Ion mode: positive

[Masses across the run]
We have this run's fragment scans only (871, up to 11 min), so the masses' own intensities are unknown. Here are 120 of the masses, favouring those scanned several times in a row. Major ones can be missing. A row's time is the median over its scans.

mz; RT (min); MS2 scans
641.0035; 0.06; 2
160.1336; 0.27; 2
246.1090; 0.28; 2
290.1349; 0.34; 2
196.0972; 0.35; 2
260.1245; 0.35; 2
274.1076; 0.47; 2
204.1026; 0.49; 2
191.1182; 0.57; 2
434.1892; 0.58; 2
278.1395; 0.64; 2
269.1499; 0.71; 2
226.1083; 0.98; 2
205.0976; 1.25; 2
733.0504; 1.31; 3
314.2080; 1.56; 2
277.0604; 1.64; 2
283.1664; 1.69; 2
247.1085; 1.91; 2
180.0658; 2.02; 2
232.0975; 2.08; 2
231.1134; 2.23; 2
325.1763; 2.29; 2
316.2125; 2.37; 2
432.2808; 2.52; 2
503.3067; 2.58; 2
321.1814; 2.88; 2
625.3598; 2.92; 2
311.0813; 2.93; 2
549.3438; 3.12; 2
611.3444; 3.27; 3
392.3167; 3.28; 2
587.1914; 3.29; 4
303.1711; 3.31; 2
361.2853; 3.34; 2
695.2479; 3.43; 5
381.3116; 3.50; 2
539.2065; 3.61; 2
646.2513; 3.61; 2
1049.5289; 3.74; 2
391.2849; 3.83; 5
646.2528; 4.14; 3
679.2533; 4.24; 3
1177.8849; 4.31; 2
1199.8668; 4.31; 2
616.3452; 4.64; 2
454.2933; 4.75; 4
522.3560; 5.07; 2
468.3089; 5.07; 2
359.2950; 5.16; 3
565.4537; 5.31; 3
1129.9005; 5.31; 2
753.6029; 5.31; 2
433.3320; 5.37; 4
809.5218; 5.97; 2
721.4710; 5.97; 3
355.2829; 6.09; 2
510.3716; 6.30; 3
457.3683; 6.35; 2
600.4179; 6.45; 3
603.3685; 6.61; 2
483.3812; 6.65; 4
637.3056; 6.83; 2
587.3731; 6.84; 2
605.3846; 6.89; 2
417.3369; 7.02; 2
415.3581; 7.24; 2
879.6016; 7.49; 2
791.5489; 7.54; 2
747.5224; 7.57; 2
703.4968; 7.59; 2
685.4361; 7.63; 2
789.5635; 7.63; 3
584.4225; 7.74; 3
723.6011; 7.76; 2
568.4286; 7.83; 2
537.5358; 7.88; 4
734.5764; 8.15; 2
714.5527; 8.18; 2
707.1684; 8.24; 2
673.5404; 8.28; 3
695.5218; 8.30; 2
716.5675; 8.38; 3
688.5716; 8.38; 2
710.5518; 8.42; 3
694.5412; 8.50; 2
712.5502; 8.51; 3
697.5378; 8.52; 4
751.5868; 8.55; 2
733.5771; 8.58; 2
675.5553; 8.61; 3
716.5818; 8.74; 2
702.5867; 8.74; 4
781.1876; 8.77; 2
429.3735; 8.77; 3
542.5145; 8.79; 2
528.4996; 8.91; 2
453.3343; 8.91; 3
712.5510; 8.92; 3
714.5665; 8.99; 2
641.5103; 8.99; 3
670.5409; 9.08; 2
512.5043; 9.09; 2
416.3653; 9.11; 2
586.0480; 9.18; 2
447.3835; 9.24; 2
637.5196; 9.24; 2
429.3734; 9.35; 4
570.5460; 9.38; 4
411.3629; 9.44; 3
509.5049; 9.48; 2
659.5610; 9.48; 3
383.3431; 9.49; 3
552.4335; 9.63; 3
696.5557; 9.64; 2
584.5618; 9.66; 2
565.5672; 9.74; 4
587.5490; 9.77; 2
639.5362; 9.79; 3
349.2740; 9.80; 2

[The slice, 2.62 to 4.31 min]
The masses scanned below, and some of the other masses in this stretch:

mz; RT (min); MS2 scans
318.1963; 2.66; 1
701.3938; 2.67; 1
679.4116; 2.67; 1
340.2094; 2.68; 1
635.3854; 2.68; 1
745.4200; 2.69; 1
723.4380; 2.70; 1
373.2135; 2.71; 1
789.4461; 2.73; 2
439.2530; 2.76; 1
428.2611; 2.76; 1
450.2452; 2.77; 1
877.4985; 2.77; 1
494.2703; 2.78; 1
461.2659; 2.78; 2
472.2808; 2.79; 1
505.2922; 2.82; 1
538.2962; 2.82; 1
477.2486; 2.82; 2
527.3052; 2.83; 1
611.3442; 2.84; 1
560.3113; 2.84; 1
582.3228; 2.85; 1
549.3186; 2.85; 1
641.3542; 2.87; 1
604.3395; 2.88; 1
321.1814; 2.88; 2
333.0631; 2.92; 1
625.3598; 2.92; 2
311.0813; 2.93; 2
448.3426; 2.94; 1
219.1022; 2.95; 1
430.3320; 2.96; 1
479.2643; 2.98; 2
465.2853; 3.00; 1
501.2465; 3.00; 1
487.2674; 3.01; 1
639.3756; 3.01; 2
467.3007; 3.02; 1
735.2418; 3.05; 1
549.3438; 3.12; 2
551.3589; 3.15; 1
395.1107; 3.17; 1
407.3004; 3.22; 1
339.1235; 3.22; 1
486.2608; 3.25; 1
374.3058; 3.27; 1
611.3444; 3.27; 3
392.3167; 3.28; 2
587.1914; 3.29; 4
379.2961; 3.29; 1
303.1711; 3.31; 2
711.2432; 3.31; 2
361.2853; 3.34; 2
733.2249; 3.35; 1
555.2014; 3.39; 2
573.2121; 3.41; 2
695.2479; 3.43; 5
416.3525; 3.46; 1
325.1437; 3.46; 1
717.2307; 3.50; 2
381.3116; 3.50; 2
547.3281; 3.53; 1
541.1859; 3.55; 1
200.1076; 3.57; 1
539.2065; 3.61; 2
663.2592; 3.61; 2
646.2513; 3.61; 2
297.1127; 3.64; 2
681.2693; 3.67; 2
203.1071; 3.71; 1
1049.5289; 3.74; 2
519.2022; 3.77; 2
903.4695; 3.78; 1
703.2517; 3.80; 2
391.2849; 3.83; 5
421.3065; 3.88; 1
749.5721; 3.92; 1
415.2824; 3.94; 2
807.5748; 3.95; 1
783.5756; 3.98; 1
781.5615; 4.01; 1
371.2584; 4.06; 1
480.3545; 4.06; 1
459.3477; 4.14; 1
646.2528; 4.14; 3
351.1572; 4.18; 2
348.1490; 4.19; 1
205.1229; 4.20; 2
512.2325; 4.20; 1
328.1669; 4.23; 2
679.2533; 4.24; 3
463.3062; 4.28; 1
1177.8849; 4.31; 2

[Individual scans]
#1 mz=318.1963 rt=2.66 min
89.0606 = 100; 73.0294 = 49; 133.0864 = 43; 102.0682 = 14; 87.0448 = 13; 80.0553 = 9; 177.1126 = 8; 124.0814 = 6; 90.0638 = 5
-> By mass alone: 89.0606 C4H9O2+, 87.0448 C4H7O2+. Often a marker: 89.0606 (polyethylene glycol unit); isomers are possible.

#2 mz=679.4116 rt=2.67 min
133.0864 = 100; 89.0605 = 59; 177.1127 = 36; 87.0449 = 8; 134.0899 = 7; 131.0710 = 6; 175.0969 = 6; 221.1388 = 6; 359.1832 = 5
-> [M+H]+ of C30H62O16; best candidate, uncertain: HO-PEG15-OH, OCCOCCOCCOCCOCCOCCOCCOCCOCCOCCOCCOCCOCCOCCOCCO. Estimated probability 0.69. Class: Organooxygen compounds.
Structure candidates for C30H62O16 [M+H]+, most likely first: HO-PEG15-OH, OCCOCCOCCOCCOCCOCCOCCOCCOCCOCCOCCOCCOCCOCCOCCO, p=69%; something else, p=31%
Peaks: 87.0449 C4H7O2+; 89.0605 C4H9O2+; 131.0710 C6H11O3+; 133.0864 C6H13O3+; 175.0969 C8H15O4+; 177.1127 C8H17O4+; 221.1388 C10H21O5+

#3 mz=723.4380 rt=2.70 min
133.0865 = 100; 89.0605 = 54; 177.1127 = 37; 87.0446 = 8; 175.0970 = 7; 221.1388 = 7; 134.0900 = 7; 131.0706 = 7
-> [M+H]+ of C32H66O17; best candidate, uncertain: HO-PEG16-OH, OCCOCCOCCOCCOCCOCCOCCOCCOCCOCCOCCOCCOCCOCCOCCOCCO. Estimated probability 0.69. Class: Organooxygen compounds.
Structure candidates for C32H66O17 [M+H]+, most likely first: HO-PEG16-OH, OCCOCCOCCOCCOCCOCCOCCOCCOCCOCCOCCOCCOCCOCCOCCOCCO, p=69%; something else, p=31%
Peaks: 87.0446 C4H7O2+; 89.0605 C4H9O2+; 131.0706 C6H11O3+; 133.0865 C6H13O3+; 175.0970 C8H15O4+; 177.1127 C8H17O4+; 221.1388 C10H21O5+

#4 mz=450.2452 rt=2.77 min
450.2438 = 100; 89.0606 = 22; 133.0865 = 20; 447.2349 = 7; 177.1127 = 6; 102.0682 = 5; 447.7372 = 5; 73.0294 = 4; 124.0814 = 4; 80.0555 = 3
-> By mass alone: 133.0865 C6H13O3+, 89.0606 C4H9O2+. Often a marker: 133.0865 (polyethylene glycol unit), 89.0606 (polyethylene glycol unit); isomers are possible.

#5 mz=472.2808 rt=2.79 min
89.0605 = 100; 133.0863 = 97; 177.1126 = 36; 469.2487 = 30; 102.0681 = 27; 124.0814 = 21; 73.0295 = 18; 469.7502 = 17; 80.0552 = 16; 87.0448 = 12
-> By mass alone: 133.0863 C6H13O3+, 89.0605 C4H9O2+, 87.0448 C4H7O2+. Often a marker: 133.0863 (polyethylene glycol unit), 89.0605 (polyethylene glycol unit); isomers are possible.

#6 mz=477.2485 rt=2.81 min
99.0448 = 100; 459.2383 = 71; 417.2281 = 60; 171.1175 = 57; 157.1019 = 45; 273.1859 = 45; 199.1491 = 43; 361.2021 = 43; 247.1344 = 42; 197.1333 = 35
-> C26H37O8+; most likely C26H36O8 as [M+H]+. No structure assigned. Estimated probability 0.77.
Peaks: 99.0448 C5H7O2+; 157.1019 C12H13+; 171.1175 C13H15+; 197.1333 C15H17+; 199.1491 C15H19+; 247.1344 C15H19O3+; 273.1859 C18H25O2+; 361.2021 C21H29O5+ loss of C5H8O3; 417.2281 C24H33O6+ loss of C2H4O2; 459.2383 C26H35O7+ loss of H2O

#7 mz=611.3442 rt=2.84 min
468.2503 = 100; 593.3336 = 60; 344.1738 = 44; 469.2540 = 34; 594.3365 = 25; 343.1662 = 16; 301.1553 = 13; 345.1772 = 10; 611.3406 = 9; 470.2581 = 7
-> C33H47N4O7+; most likely C33H46N4O7 as [M+H]+. No structure assigned. Estimated probability 0.99.
Structure candidates for C33H46N4O7 [M+H]+, most likely first: CCC1C(C=C2NC(Cc3[nH]c(CC4NC(=O)C(C(C)O)=C4C)c(C)c3CCC(=O)O)=C(CCC(=O)O)C2C)NC(=O)C1C, p=6%; CC=C1C(O)NC(Cc2[nH]c(C=c3[nH]c(=C(O)C4NC(=O)C(C)C4CC)c(C)c3CCC(=O)O)c(CCC(=O)O)c2C)C1C, p=6%; something else, p=88%
Peaks: 301.1553 C17H21N2O3+; 343.1662 C19H23N2O4+; 344.1738 C19H24N2O4+•; 468.2503 C26H34N3O5+ loss of C7H13NO2; 593.3336 C33H45N4O6+ loss of H2O; 611.3406 C33H47N4O7+ (precursor)

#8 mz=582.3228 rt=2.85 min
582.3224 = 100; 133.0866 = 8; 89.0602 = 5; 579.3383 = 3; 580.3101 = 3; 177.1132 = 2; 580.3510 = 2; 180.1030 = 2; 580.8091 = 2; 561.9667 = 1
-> By mass alone: 133.0866 C6H13O3+, 89.0602 C4H9O2+. Often a marker: 133.0866 (polyethylene glycol unit), 89.0602 (polyethylene glycol unit); isomers are possible.

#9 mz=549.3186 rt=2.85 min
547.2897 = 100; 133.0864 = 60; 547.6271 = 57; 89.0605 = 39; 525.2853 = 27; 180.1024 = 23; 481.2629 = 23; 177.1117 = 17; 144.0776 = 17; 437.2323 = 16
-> By mass alone: 133.0864 C6H13O3+, 89.0605 C4H9O2+. Often a marker: 133.0864 (polyethylene glycol unit), 89.0605 (polyethylene glycol unit); isomers are possible.

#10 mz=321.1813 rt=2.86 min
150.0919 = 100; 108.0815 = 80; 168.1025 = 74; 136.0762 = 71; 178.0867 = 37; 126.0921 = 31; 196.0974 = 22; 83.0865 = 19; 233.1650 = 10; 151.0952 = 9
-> The ion is C17H25N2O4+. Estimated probability 1.00.
Peaks: 83.0865 C6H11+; 108.0815 C7H10N+; 126.0921 C7H12NO+ loss of C10H13NO3; 136.0762 C8H10NO+ loss of C9H15NO3; 150.0919 C9H12NO+ loss of C8H13NO3; 168.1025 C9H14NO2+ loss of C8H11NO2; 178.0867 C10H12NO2+ loss of C7H13NO2; 196.0974 C10H14NO3+ loss of C7H11NO; 233.1650 C14H21N2O+ loss of C3H4O3

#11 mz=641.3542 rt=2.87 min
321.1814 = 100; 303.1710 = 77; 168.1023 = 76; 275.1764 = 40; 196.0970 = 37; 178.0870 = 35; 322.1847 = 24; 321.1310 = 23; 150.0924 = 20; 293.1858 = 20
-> Tentative composition C34H49N4O8+. Another ion of the same compound would help confirm this. Estimated probability 0.59.
Peaks: 150.0924 C9H12NO+; 168.1023 C9H14NO2+; 178.0870 C10H12NO2+; 196.0970 C10H14NO3+; 275.1764 C16H23N2O2+; 293.1858 C16H25N2O3+; 303.1710 C17H23N2O3+; 321.1310 C12H21N2O8+; 321.1814 C17H25N2O4+

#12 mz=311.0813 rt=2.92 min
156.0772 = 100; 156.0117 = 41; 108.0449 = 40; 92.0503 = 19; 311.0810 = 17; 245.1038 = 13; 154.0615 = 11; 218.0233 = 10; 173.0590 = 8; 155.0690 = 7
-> Likely Sulfadimethoxine, COc1cc(NS(=O)(=O)c2ccc(N)cc2)nc(OC)n1 (C12H14N4O4S, [M+H]+). Estimated probability 0.79. Class: Benzene and substituted derivatives.
Structure candidates for C12H14N4O4S [M+H]+, most likely first: Sulfadimethoxine, COc1cc(NS(=O)(=O)c2ccc(N)cc2)nc(OC)n1, p=79%; sulphamoprine, COc1cc(OC)nc(NS(=O)(=O)c2ccc(N)cc2)n1, p=9%; Sulfadoxine, COc1ncnc(NS(=O)(=O)c2ccc(N)cc2)c1OC, p=5%; something else, p=7%
Peaks: 92.0503 C6H6N+ from *c1ccc(N)cc1; 108.0449 C6H6NO+; 154.0615 C6H8N3O2+ from *Nc1cc(OC)nc(OC)n1; 156.0117 C6H6NO2S+ from *S(=O)(=O)c1ccc(N)cc1; 156.0772 C6H10N3O2+ from *Nc1cc(OC)nc(OC)n1; 218.0233 C6H8N3O4S+ from *S(=O)(=O)Nc1cc(OC)nc(OC)n1; 245.1038 C12H13N4O2+ loss of H2O2S; 311.0810 C12H15N4O4S+ (precursor)

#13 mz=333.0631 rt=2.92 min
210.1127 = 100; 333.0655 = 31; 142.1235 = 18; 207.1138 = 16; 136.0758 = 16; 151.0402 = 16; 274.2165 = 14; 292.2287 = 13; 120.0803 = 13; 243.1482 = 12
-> Appears at about the same time as scan 12, and the two masses fit one molecule, C12H14N4O4S, as [M+H]+ there and [M+Na]+ here. Without that clue: [M+Na]+ of C12H14N4O4S; best candidate, uncertain: Sulfadoxine, COc1ncnc(NS(=O)(=O)c2ccc(N)cc2)c1OC. A better scan would help confirm this. Estimated probability 0.54.
Structure candidates for C12H14N4O4S [M+Na]+, most likely first: Sulfadoxine, COc1ncnc(NS(=O)(=O)c2ccc(N)cc2)c1OC, p=54%; Sulfadimethoxine, COc1cc(NS(=O)(=O)c2ccc(N)cc2)nc(OC)n1, p=4%; something else, p=42%
Peaks: 120.0803 C8H10N+; 136.0758 C8H10NO+ loss of C4H4N3NaO3S; 151.0402 C8H7O3+ loss of C4H7N4NaOS; 210.1127 C9H14N4O2+•; 333.0655 C12H14N4NaO4S+ (precursor)

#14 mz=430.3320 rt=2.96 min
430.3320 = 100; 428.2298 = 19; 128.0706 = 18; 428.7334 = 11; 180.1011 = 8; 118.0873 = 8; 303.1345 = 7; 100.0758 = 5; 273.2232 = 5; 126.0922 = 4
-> Tentative composition C27H44NO3+.

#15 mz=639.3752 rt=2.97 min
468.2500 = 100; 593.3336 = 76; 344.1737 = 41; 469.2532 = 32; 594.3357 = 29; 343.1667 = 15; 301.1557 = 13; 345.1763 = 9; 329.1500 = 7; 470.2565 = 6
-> C35H51N4O7+; most likely C35H50N4O7 as [M+H]+. No structure assigned. Estimated probability 0.93. Class: Tetrapyrroles and derivatives.
Peaks: 301.1557 C17H21N2O3+; 329.1500 C18H21N2O4+; 343.1667 C19H23N2O4+; 344.1737 C19H24N2O4+•; 468.2500 C26H34N3O5+ loss of C9H17NO2; 593.3336 C33H45N4O6+ loss of C2H6O

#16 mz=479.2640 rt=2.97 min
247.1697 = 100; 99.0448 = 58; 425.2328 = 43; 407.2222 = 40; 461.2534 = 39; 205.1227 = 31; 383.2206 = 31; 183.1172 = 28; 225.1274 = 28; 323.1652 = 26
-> C26H39O8+; most likely C26H38O8 as [M+H]+. No structure assigned. Estimated probability 0.84.
Structure candidates for C26H38O8 [M+H]+, most likely first: C=C1CC2C(C)(CCC(=O)O)C(C(C)(C)O)CCC2(C)C2C(=O)OC(C)(C(=O)OC)C(=O)C12C, p=19%; C=C1CC2C(C)(CCC(=O)O)C(C(C)(C)O)CCC2(C)C2(C(=O)OC)C(=O)C(C)(O)C(=O)C12C, p=4%; something else, p=77%
Peaks: 99.0448 C5H7O2+; 183.1172 C14H15+; 205.1227 C13H17O2+; 225.1274 C16H17O+; 247.1697 C16H23O2+; 407.2222 C26H31O4+; 425.2328 C26H33O5+ loss of 3 H2O; 461.2534 C26H37O7+ loss of H2O

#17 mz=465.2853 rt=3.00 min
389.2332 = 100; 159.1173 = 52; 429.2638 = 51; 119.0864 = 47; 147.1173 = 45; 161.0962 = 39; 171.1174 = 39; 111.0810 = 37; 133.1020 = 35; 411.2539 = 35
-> Tentative composition C26H41O7+. Estimated probability 0.67.
Peaks: 111.0810 C7H11O+; 119.0864 C9H11+; 133.1020 C10H13+; 147.1173 C11H15+; 159.1173 C12H15+; 161.0962 C11H13O+; 171.1174 C13H15+; 389.2332 C23H33O5+ loss of C3H8O2; 411.2539 C26H35O4+ loss of 3 H2O; 429.2638 C26H37O5+ loss of 2 H2O

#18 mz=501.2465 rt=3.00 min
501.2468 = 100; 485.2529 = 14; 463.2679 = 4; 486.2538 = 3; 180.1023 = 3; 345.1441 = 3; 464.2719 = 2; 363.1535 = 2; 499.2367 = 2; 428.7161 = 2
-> Comes out with scan 16, and the two masses fit one molecule, C26H38O8, as [M+H]+ there and [M+Na]+ here. The ion is then C26H38NaO8+.

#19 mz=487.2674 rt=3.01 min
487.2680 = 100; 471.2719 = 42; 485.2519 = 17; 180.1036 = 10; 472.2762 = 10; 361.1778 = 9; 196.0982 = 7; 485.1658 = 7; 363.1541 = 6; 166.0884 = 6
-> Tentative composition C26H40NaO7+.

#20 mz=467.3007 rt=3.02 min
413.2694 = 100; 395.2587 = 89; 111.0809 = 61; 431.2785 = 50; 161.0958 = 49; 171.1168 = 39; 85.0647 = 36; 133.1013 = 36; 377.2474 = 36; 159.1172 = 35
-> Tentative composition C26H43O7+. Estimated probability 0.54.
Peaks: 85.0647 C5H9O+; 111.0809 C7H11O+; 133.1013 C10H13+; 159.1172 C12H15+; 161.0958 C11H13O+; 171.1168 C13H15+; 377.2474 C26H33O2+; 395.2587 C26H35O3+; 413.2694 C26H37O4+ loss of 3 H2O

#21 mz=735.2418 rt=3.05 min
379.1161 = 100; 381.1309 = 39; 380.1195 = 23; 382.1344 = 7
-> Tentative composition C40H40NaO12+. Estimated probability 0.76.
Peaks: 379.1161 C20H20NaO6+; 381.1309 C20H22NaO6+

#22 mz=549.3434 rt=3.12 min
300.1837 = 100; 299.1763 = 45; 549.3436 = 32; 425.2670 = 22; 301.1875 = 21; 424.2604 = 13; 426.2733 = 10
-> C32H45N4O4+; most likely C32H44N4O4 as [M+H]+. No structure assigned. Estimated probability 0.87. Class: Tetrapyrroles and derivatives. A better scan would help confirm this.
Peaks: 299.1763 C18H23N2O2+; 300.1837 C18H24N2O2+•; 424.2604 C25H34N3O3+ loss of C7H11NO; 549.3436 C32H45N4O4+ (precursor)

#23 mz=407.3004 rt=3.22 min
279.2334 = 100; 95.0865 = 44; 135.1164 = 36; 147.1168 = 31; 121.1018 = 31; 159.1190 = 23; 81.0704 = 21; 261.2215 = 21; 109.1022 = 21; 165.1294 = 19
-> By mass alone: 147.1168 C11H15+, 121.1018 C9H13+, 109.1022 C8H13+, 95.0865 C7H11+, 81.0704 C6H9+.

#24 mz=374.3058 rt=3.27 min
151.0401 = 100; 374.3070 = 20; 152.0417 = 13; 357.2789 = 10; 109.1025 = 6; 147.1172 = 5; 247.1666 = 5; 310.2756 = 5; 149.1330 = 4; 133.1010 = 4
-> The ion is C24H40NO2+. Another ion of the same compound would help confirm this. Some main peaks are unassigned, so the spectrum may be mixed.

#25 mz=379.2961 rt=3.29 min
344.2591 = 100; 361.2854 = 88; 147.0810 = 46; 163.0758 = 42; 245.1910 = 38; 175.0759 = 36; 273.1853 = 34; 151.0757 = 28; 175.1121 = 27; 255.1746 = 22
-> Tentative composition C22H39N2O3+. Estimated probability 0.54.
Peaks: 147.0810 C10H11O+; 151.0757 C9H11O2+; 163.0758 C10H11O2+; 175.0759 C11H11O2+; 175.1121 C12H15O+; 245.1910 C17H25O+ loss of C5H14N2O2; 344.2591 C22H34NO2+ loss of H2O + NH3; 361.2854 C22H37N2O2+ loss of H2O

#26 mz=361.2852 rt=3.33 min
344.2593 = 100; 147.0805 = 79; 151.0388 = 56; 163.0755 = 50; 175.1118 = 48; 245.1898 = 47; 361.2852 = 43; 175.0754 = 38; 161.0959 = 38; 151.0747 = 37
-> Tentative composition C22H37N2O2+. Estimated probability 0.55.
Peaks: 147.0805 C10H11O+; 161.0959 C11H13O+; 163.0755 C10H11O2+ loss of C12H26N2; 175.0754 C11H11O2+ loss of C11H26N2; 175.1118 C12H15O+ loss of C10H22N2O; 245.1898 C17H25O+ loss of C5H12N2O; 344.2593 C22H34NO2+ loss of NH3; 361.2852 C22H37N2O2+ (precursor)

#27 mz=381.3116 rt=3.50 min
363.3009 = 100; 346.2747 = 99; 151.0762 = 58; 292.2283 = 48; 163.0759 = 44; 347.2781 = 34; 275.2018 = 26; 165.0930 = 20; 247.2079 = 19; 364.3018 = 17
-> Tentative composition C22H41N2O3+. Estimated probability 0.55.
Peaks: 151.0762 C9H11O2+; 163.0759 C10H11O2+; 292.2283 C18H30NO2+ loss of C4H11NO; 346.2747 C22H36NO2+ loss of H2O + NH3; 363.3009 C22H39N2O2+ loss of H2O

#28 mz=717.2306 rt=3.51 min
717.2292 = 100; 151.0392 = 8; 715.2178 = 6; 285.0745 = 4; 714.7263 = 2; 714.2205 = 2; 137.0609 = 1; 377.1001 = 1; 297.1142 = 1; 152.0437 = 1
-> The ion is C40H38NaO11+. Another ion of the same compound would help confirm this. Estimated probability 0.93.
Peaks: 137.0609 C8H9O2+; 151.0392 C8H7O3+; 285.0745 C14H14NaO5+; 297.1142 C18H17O4+; 377.1001 C20H18NaO6+; 717.2292 C40H38NaO11+ (precursor)

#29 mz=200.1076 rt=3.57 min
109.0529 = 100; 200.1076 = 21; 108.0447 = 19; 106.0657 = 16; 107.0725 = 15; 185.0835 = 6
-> C13H14NO+; most likely C13H13NO as [M+H]+. No structure assigned. Estimated probability 0.99. Class: Benzene and substituted derivatives.
Peaks: 106.0657 C7H8N+ loss of C6H6O; 107.0725 C7H9N+•; 108.0447 C6H6NO+ loss of C7H8; 109.0529 C6H7NO+•; 200.1076 C13H14NO+ (precursor)

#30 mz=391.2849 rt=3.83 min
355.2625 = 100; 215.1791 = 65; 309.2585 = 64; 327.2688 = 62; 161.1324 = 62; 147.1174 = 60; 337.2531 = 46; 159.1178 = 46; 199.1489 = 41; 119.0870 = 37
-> The ion is C24H39O4+. Estimated probability 1.00. Class: Steroids and steroid derivatives.
Peaks: 147.1174 C11H15+; 159.1178 C12H15+; 161.1324 C12H17+; 199.1489 C15H19+ loss of C9H20O4; 309.2585 C23H33+; 327.2688 C23H35O+ loss of CH2O2 + H2O; 337.2531 C24H33O+ loss of 3 H2O

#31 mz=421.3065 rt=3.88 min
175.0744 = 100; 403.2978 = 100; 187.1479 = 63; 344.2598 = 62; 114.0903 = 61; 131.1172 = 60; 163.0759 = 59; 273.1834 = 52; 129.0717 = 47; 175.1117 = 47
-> Tentative composition C24H41N2O4+.

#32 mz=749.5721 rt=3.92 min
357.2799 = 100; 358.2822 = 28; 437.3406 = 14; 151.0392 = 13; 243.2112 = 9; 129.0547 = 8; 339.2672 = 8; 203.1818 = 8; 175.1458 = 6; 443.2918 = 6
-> The ion is C48H77O6+. Estimated probability 0.92.
Peaks: 129.0547 C6H9O3+; 151.0392 C8H7O3+; 243.2112 C18H27+; 357.2799 C24H37O2+

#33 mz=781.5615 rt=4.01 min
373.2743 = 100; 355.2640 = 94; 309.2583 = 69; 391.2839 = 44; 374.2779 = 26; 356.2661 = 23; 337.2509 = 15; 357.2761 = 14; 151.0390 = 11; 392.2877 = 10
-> The ion is C48H77O8+. Estimated probability 1.00. Class: Steroids and steroid derivatives.
Peaks: 151.0390 C8H7O3+; 309.2583 C23H33+; 355.2640 C24H35O2+; 373.2743 C24H37O3+

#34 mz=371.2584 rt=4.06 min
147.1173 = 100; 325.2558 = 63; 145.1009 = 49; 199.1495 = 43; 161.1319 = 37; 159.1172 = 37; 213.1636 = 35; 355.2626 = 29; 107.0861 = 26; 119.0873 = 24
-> The ion is C24H35O3+. Estimated probability 1.00. Class: Steroids and steroid derivatives.
Structure candidates for C24H34O3 [M+H]+, most likely first: CC(CCC(=O)O)C1CCC2C3C=CC4C=CCCC4(C)C3CC(=O)C12C (in silico), p=10%; 3-Oxo-5beta-chola-8(14),11-dien-24-oic Acid, CC(CCC(=O)O)C1CCC2=C3CCC4CC(=O)CCC4(C)C3C=CC21C, p=4%; something else, p=86%
Peaks: 107.0861 C8H11+; 145.1009 C11H13+; 147.1173 C11H15+; 159.1172 C12H15+; 199.1495 C15H19+ loss of C9H16O3; 213.1636 C16H21+ loss of C8H14O3

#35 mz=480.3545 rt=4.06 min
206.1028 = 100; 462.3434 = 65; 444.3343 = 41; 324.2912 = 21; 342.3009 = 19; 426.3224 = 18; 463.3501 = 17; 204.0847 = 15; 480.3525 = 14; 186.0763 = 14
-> C24H50NO8+; most likely C24H49NO8 as [M+H]+. No structure assigned. Estimated probability 0.95.
Peaks: 186.0763 C8H12NO4+; 206.1028 C8H16NO5+; 342.3009 C20H40NO3+ loss of C4H10O5; 426.3224 C24H44NO5+ loss of 3 H2O; 444.3343 C24H46NO6+ loss of 2 H2O; 462.3434 C24H48NO7+ loss of H2O; 480.3525 C24H50NO8+ (precursor)

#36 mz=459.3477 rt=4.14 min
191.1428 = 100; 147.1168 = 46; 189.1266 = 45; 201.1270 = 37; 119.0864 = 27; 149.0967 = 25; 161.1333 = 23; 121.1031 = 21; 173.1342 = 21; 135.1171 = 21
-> C29H47O4+; most likely C29H46O4 as [M+H]+. No structure assigned. Estimated probability 0.96.
Peaks: 119.0864 C9H11+; 135.1171 C10H15+; 147.1168 C11H15+; 149.0967 C10H13O+; 161.1333 C12H17+; 191.1428 C13H19O+

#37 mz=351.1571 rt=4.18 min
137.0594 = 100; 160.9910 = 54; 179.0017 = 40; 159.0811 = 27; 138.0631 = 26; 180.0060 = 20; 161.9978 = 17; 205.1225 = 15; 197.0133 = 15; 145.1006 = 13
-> C20H24NaO4+; most likely C20H24O4 as [M+Na]+. No structure assigned. Some main peaks are unassigned, so the spectrum may be mixed.

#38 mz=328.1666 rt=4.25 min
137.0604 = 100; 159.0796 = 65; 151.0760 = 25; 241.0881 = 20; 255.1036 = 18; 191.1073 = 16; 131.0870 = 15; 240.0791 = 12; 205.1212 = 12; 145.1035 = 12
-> By mass alone: 137.0604 C8H9O2+. Tentative formulas, best first: C18H22N3O3+, score 0.21.

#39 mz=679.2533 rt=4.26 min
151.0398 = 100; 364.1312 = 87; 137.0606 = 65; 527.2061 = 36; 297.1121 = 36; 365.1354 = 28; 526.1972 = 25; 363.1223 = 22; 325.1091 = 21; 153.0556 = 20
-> By mass alone: 153.0556 C8H9O3+, 137.0606 C8H9O2+.

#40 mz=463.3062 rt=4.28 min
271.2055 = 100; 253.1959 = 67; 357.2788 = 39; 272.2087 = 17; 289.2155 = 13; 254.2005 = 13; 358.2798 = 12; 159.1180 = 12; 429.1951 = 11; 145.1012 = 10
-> C27H43O6+; most likely C27H42O6 as [M+H]+. No structure assigned. A better scan would help confirm this. Estimated probability 0.92.
Peaks: 145.1012 C11H13+; 159.1180 C12H15+; 253.1959 C19H25+; 271.2055 C19H27O+ loss of C8H16O5; 357.2788 C24H37O2+ loss of C3H6O4

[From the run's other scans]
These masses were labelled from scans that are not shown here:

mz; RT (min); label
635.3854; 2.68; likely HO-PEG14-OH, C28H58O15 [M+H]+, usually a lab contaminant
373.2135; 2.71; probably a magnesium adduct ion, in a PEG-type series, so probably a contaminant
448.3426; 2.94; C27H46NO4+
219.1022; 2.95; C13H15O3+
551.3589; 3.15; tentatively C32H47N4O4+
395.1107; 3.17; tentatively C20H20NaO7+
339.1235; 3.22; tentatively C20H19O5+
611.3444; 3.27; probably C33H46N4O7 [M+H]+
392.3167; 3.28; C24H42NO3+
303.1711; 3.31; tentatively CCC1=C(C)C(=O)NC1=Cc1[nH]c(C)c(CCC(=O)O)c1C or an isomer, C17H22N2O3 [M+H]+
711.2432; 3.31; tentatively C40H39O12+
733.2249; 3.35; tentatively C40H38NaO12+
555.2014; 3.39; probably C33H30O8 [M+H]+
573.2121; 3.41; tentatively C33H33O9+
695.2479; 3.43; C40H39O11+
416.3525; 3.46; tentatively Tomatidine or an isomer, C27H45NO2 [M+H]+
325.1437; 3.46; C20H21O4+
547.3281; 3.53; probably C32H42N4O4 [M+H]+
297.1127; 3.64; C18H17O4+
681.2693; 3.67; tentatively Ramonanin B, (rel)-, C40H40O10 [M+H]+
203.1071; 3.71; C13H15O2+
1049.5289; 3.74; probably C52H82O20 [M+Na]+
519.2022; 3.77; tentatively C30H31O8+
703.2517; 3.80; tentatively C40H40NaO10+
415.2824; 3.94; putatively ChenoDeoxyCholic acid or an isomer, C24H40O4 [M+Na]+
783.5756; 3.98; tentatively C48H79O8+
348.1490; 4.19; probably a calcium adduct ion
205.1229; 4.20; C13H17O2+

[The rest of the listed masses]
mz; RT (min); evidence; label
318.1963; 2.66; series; probably a PEG-type polymer or detergent, in a series with steps of C2H4O
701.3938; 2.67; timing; probably [M+Na]+ of the molecule that gives 679.4116 (tentatively HO-PEG15-OH), usually a lab contaminant
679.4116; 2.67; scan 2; tentatively HO-PEG15-OH, C30H62O16 [M+H]+, usually a lab contaminant
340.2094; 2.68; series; probably a PEG-type polymer or detergent, in a series with steps of C2H4O
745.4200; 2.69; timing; probably [M+Na]+ of the molecule that gives 723.4380 (tentatively HO-PEG16-OH), usually a lab contaminant
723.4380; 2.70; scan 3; tentatively HO-PEG16-OH, C32H66O17 [M+H]+, usually a lab contaminant
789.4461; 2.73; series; probably a PEG-type polymer or detergent, in a series with steps of C2H4O
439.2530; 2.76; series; probably a PEG-type polymer or detergent, in a series with steps of C2H4O
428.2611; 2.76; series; probably a PEG-type polymer or detergent, in a series with steps of C2H4O
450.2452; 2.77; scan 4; unknown
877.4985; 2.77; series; probably a PEG-type polymer or detergent, in a series with steps of C2H4O
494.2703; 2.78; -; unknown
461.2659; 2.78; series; probably a PEG-type polymer or detergent, in a series with steps of C2H4O
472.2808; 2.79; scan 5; unknown
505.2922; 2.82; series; probably a PEG-type polymer or detergent, in a series with steps of C2H4O
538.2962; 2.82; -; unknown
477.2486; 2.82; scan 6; probably C26H36O8 [M+H]+
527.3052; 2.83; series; probably a PEG-type polymer or detergent, in a series with steps of C2H4O
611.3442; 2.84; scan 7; probably C33H46N4O7 [M+H]+
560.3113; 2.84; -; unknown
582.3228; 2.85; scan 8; unknown
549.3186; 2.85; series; probably a PEG-type polymer or detergent, in a series with steps of C2H4O
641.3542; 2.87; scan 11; tentatively C34H49N4O8+
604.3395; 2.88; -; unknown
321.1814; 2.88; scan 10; C17H25N2O4+
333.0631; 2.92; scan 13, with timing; tentatively Sulfadoxine, C12H14N4O4S [M+Na]+, often an added standard, though it may just be [M+Na]+ of the molecule that gives 311.0813 (likely Sulfadimethoxine), often an added standard
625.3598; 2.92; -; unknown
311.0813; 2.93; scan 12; likely Sulfadimethoxine, C12H14N4O4S [M+H]+, often an added standard
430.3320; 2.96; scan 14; tentatively C27H44NO3+
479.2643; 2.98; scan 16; probably C26H38O8 [M+H]+
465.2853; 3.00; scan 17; tentatively C26H41O7+
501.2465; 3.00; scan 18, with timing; probably [M+Na]+ of the molecule that gives 479.2643 (C26H38O8)
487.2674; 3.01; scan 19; tentatively C26H40NaO7+
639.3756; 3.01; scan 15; probably C35H50N4O7 [M+H]+
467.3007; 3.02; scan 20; tentatively C26H43O7+
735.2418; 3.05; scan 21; tentatively C40H40NaO12+
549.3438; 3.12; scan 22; probably C32H44N4O4 [M+H]+
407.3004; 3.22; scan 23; unknown
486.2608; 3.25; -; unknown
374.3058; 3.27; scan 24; probably C24H40NO2+ (the spectrum may be mixed)
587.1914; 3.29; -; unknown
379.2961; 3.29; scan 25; tentatively C22H39N2O3+
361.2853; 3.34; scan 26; tentatively C22H37N2O2+
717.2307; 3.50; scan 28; probably C40H38NaO11+
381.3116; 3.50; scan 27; tentatively C22H41N2O3+
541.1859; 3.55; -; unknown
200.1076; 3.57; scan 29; probably C13H13NO [M+H]+
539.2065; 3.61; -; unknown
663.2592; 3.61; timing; probably [M+H-H2O]+ of the molecule that gives 681.2693 (tentatively Ramonanin B, (rel)-)
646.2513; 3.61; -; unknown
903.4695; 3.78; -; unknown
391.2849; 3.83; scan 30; C24H39O4+
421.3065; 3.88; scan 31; tentatively C24H41N2O4+
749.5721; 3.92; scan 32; C48H77O6+
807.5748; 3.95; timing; probably [2M+Na]+ of the molecule that gives 415.2824 (putatively ChenoDeoxyCholic acid or an isomer)
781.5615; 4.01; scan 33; C48H77O8+
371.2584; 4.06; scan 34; C24H35O3+
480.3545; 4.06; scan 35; probably C24H49NO8 [M+H]+
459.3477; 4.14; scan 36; probably C29H46O4 [M+H]+
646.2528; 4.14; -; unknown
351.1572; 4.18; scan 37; probably C20H24O4 [M+Na]+ (the spectrum may be mixed)
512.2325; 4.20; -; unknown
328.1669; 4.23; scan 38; unknown
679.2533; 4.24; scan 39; unknown
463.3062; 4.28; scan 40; probably C27H42O6 [M+H]+
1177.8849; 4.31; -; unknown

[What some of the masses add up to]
- At 2.67 min, 2 masses probably come from one molecule, tentatively HO-PEG15-OH (C30H62O16), usually a lab contaminant: 679.4116 [M+H]+ and 701.3938 [M+Na]+.
- At 2.70 min, 2 masses probably come from one molecule, tentatively HO-PEG16-OH (C32H66O17), usually a lab contaminant: 723.4380 [M+H]+ and 745.4200 [M+Na]+.
- At 2.98 min, 2 masses probably come from one molecule, C26H38O8: 479.2643 [M+H]+ and 501.2465 [M+Na]+.
- At 3.67 min, 2 masses probably come from one molecule, tentatively Ramonanin B, (rel)- (C40H40O10): 681.2693 [M+H]+ and 663.2592 [M+H-H2O]+.
- At 3.94 min, 2 masses probably come from one molecule, putatively ChenoDeoxyCholic acid or an isomer (C24H40O4): 415.2824 [M+Na]+ and 807.5748 [2M+Na]+.